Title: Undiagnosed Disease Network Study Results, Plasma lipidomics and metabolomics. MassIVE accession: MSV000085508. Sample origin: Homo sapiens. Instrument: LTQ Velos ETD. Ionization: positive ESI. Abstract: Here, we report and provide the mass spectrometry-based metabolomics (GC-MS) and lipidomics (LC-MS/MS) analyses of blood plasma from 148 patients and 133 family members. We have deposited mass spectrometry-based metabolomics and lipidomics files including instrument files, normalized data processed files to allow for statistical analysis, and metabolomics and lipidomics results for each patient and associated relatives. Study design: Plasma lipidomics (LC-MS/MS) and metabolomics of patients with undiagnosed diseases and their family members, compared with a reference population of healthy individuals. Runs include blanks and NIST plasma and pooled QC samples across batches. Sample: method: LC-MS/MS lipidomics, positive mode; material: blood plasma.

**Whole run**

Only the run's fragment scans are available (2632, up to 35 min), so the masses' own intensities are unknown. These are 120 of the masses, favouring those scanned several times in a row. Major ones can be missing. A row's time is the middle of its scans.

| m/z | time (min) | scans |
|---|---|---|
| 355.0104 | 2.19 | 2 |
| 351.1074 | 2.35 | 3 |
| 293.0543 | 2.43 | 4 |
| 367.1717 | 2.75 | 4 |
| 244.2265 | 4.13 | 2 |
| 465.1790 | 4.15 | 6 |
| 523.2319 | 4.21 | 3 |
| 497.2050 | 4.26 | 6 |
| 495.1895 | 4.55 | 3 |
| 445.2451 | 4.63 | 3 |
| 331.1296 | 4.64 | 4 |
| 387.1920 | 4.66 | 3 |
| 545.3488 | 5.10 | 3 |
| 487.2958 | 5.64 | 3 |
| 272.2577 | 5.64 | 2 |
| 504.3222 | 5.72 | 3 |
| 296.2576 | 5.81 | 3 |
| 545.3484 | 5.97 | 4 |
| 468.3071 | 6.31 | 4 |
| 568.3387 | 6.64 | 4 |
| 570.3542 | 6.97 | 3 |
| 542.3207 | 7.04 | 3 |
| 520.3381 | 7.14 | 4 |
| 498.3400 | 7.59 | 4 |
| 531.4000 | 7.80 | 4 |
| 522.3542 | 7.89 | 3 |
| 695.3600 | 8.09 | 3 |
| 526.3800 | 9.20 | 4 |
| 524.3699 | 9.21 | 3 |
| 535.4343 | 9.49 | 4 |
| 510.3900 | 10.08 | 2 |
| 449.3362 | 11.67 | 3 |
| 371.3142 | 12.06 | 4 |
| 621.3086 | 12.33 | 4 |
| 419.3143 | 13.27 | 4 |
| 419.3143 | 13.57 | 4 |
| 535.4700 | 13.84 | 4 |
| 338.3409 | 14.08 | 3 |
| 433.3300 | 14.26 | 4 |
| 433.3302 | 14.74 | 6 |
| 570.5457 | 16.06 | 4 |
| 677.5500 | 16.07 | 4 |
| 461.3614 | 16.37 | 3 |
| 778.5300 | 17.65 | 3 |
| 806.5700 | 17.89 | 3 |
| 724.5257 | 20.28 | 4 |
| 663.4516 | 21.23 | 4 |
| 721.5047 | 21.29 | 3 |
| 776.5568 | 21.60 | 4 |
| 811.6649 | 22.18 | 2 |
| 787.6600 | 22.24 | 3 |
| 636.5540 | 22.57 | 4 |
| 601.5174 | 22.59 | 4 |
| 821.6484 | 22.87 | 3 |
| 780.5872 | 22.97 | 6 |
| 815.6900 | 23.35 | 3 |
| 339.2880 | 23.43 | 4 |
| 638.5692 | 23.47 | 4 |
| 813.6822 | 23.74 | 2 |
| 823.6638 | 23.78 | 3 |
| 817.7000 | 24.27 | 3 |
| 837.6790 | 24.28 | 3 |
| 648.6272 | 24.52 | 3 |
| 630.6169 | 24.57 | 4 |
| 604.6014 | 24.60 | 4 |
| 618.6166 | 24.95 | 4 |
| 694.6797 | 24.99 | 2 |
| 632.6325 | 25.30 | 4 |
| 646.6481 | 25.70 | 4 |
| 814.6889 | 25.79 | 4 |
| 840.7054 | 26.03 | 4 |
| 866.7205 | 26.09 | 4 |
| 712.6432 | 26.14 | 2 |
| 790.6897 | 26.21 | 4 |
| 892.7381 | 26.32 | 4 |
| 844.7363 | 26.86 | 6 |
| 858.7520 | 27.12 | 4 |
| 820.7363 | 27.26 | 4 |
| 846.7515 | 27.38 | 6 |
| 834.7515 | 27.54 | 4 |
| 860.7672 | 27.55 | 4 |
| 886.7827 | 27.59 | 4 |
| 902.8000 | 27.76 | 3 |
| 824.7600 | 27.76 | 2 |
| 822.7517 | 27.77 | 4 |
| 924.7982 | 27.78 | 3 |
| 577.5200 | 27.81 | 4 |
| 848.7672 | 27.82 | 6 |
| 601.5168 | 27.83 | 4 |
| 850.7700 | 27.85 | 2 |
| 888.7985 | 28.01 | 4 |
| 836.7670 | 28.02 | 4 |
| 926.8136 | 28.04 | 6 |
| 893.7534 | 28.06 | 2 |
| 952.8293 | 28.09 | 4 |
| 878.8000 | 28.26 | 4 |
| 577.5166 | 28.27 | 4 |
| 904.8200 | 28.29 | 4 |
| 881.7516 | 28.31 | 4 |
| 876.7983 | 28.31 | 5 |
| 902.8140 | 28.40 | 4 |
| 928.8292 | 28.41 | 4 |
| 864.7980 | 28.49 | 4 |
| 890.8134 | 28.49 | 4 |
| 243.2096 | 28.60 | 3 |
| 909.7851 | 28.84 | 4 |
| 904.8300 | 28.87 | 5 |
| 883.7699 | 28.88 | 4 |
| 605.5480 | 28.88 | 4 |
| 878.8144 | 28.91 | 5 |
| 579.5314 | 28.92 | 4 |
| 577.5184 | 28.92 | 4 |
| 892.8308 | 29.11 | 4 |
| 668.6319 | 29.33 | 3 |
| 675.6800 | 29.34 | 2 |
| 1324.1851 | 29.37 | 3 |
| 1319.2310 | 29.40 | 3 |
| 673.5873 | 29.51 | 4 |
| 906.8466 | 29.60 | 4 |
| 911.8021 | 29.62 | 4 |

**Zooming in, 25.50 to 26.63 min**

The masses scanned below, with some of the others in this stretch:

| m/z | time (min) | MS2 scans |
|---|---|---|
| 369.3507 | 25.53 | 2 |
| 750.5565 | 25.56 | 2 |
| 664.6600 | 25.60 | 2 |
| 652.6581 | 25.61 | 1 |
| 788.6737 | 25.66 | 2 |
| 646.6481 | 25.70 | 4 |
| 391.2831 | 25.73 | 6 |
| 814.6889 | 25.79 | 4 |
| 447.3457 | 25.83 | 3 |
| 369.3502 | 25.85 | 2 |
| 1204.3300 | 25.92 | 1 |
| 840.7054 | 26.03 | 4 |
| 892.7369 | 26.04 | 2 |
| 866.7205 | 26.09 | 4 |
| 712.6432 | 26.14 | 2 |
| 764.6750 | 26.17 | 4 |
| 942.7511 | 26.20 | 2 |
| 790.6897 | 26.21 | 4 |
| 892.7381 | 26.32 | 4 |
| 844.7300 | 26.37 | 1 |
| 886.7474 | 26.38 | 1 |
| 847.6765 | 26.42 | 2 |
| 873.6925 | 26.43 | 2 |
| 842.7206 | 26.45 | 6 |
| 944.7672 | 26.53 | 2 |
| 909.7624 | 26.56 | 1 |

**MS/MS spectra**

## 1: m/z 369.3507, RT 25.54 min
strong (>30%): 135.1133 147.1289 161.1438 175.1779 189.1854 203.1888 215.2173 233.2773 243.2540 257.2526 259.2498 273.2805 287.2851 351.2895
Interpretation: Tentative composition C27H45+. This scan alone may not settle the call. Some main peaks are unassigned, so the spectrum may be mixed.

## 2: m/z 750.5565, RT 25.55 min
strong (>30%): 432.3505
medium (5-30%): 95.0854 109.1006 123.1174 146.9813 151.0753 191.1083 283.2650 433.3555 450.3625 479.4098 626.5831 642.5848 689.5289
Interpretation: By mass alone: 151.0753 C9H11O2+, 109.1006 C8H13+, 95.0854 C7H11+.

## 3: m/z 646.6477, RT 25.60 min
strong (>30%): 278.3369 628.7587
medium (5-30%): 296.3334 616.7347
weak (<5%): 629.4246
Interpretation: Tentative composition C43H84NO2+. This scan alone may not settle the call. Some main peaks are unassigned, so the spectrum may be mixed.

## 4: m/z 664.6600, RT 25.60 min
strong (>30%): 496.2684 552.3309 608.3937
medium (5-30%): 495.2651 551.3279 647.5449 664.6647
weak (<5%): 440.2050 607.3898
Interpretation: Tentative composition C43H86NO3+. Some main peaks are unassigned, so the spectrum may be mixed.

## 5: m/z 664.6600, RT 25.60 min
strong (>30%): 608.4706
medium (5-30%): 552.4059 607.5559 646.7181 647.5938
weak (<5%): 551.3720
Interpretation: Tentative composition C43H86NO3+. This scan alone may not settle the call. Some main peaks are unassigned, so the spectrum may be mixed.

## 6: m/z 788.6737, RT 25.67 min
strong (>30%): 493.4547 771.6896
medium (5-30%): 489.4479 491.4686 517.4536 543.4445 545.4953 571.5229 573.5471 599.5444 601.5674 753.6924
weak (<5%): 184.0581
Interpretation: Tentative composition C49H90NO6+. This scan alone may not settle the call. Some main peaks are unassigned, so the spectrum may be mixed.

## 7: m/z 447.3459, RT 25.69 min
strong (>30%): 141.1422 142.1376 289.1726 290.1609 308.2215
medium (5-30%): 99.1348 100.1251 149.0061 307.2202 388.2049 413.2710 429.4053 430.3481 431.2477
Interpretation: Tentative composition C28H47O4+. This scan alone may not settle the call. Some main peaks are unassigned, so the spectrum may be mixed.

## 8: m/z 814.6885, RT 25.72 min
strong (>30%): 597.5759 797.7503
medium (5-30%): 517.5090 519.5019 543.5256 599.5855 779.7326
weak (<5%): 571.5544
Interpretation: Tentative composition C51H92NO6+. This scan alone may not settle the call. Some main peaks are unassigned, so the spectrum may be mixed.

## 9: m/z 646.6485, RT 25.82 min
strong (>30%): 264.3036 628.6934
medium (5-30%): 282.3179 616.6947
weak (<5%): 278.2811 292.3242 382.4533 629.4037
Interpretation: Ion formula C43H84NO2+; adduct and structure open. This scan alone may not settle the call. Some main peaks are unassigned, so the spectrum may be mixed.

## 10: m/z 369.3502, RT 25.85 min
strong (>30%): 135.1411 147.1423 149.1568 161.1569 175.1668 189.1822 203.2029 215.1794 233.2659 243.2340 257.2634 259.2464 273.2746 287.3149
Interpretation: Ion formula C27H45+; adduct and structure open. This scan alone may not settle the call. Some main peaks are unassigned, so the spectrum may be mixed.

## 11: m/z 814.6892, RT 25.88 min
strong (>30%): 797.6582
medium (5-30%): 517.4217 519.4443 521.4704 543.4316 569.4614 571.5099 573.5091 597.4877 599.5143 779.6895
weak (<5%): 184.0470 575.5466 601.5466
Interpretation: Tentative composition C51H92NO6+. This scan alone may not settle the call.

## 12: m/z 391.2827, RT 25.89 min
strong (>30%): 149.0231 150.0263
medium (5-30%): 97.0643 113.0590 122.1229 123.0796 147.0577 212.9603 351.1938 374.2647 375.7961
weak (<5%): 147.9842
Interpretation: Ion C24H39O4+, likely [M+H]+ of C24H38O4; structure open. Class: Benzene and substituted derivatives.
Possible structures for C24H38O4 [M+H]+ (probability):
  Dioctyl Phthalate, CCCCCCCCOC(=O)c1ccccc1C(=O)OCCCCCCCC 7%
  Diisooctyl phthalate, CC(C)CCCCCOC(=O)c1ccccc1C(=O)OCCCCCC(C)C 5%
  Di-n-2-propylpentylphthalate, CCCC(CCC)COC(=O)c1ccccc1C(=O)OCC(CCC)CCC 4%
  none of these 84%
Peak assignments:
  149.0231: C8H5O3+
  123.0796: C8H11O+
  113.0590: C6H9O2+
  97.0643: C6H9O+

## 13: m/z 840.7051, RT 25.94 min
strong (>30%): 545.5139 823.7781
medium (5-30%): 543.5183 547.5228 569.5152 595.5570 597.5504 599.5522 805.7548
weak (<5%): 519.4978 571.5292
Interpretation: Tentative composition C53H94NO6+.

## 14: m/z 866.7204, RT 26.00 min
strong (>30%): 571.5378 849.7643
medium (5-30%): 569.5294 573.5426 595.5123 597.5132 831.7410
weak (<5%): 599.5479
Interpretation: Tentative composition C55H96NO6+. This scan alone may not settle the call. Some main peaks are unassigned, so the spectrum may be mixed.

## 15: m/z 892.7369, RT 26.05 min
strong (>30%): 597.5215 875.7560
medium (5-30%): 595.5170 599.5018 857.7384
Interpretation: Ion formula C57H98NO6+; adduct and structure open. This scan alone may not settle the call. Some main peaks are unassigned, so the spectrum may be mixed.

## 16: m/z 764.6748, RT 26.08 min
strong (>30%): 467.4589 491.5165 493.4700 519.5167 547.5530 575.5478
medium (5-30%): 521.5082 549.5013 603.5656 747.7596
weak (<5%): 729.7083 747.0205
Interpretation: Ion formula C47H90NO6+; adduct and structure open. This scan alone may not settle the call.

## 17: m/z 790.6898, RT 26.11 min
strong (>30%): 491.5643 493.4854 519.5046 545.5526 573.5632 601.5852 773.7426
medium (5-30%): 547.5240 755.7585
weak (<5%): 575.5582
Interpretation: Ion formula C49H92NO6+; adduct and structure open. This scan alone may not settle the call.

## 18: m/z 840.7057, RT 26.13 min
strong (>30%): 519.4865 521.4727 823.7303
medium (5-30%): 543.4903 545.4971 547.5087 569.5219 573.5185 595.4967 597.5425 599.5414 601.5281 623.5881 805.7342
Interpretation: Tentative composition C53H94NO6+.

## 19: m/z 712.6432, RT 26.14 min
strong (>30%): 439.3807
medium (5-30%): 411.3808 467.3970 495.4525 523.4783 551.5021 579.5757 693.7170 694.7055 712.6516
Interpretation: Ion formula C43H86NO6+; adduct and structure open.

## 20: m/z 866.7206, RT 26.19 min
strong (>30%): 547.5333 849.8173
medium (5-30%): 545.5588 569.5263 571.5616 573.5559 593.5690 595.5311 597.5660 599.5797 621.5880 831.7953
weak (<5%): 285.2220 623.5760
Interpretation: Tentative composition C55H96NO6+. This scan alone may not settle the call.

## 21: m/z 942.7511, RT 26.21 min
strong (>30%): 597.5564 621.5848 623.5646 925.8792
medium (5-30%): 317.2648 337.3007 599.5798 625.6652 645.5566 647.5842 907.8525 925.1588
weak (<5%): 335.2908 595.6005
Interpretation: Tentative composition C61H100NO6+.
Peak assignments:
  647.5842: C41H77NO4+•
  645.5566: C45H73O2+
  625.6652: C45H85+
  623.5646: C42H73NO2+•
  621.5848: C43H75NO+•
  595.6005: C39H79O3+

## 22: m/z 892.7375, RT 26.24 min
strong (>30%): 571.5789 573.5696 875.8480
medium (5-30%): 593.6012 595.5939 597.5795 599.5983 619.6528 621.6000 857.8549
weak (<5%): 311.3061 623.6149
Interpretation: Tentative composition C57H98NO6+.

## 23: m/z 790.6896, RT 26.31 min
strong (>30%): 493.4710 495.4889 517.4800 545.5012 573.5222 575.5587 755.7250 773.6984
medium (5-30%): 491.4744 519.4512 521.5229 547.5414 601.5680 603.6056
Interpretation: Tentative composition C49H92NO6+. This scan alone may not settle the call.

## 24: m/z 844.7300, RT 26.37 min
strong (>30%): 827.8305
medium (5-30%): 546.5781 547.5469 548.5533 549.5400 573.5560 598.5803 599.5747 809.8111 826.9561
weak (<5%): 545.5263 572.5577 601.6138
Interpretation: Tentative composition C53H96NO6+. What was isolated is the M+2 isotope of that ion.

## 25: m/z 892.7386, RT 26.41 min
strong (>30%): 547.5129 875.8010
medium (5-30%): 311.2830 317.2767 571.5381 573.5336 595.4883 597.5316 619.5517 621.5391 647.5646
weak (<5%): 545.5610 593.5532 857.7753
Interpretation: Tentative composition C57H98NO6+. This scan alone may not settle the call.

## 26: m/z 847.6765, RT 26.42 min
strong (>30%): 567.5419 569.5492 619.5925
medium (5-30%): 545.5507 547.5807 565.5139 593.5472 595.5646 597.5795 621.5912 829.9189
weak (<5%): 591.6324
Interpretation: Ion formula C53H92NaO6+; adduct and structure open. This scan alone may not settle the call.

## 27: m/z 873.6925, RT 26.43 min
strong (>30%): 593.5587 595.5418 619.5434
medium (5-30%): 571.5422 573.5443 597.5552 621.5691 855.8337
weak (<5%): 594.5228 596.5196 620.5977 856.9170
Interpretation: Ion formula C55H94NaO6+; adduct and structure open. Class: Glycerolipids. This scan alone may not settle the call.
Peak assignments:
  597.5552: C39H74NaO2+
  573.5443: C35H73O5+

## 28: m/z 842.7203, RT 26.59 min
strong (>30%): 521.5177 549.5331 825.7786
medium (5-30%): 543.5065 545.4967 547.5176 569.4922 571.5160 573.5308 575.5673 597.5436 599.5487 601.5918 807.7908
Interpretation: Tentative composition C53H96NO6+.

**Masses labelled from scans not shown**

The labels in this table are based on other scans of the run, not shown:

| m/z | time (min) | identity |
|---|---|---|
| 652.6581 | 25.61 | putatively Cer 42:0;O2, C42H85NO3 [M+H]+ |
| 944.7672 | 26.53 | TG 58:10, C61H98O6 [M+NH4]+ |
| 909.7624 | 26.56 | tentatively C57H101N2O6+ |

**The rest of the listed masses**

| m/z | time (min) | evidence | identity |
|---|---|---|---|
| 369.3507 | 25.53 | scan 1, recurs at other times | tentatively C27H45+ (the spectrum may be mixed) (perhaps background, or a peak's tail) |
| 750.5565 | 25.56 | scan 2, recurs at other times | no label (perhaps background, or a peak's tail) |
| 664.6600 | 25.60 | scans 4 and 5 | tentatively C43H86NO3+ (the spectrum may be mixed) |
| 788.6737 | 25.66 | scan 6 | tentatively C49H90NO6+ (the spectrum may be mixed) |
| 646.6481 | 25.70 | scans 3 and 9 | tentatively C43H84NO2+ (the spectrum may be mixed) |
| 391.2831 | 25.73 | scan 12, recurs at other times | probably C24H38O4 [M+H]+ (perhaps background, or a peak's tail) |
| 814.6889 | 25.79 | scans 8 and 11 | tentatively C51H92NO6+ (the spectrum may be mixed) |
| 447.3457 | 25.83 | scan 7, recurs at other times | tentatively C28H47O4+ (the spectrum may be mixed) (perhaps background, or a peak's tail) |
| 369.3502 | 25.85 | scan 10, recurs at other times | probably C27H45+ (the spectrum may be mixed) (perhaps background, or a peak's tail) |
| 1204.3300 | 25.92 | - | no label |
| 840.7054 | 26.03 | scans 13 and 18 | tentatively C53H94NO6+ |
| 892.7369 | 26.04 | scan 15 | probably C57H98NO6+ (the spectrum may be mixed) |
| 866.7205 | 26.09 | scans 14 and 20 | tentatively C55H96NO6+ (the spectrum may be mixed) |
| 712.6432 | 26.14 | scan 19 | probably C43H86NO6+ |
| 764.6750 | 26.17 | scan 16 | probably C47H90NO6+ |
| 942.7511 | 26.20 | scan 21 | tentatively C61H100NO6+ |
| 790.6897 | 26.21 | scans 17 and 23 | probably C49H92NO6+ |
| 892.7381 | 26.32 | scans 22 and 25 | tentatively C57H98NO6+ |
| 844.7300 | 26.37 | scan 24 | perhaps an isotope peak of C53H96NO6+ |
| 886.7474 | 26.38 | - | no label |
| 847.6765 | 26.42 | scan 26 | probably C53H92NaO6+ |
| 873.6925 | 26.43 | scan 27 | probably C55H94NaO6+ |
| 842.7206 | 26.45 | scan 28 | tentatively C53H96NO6+ |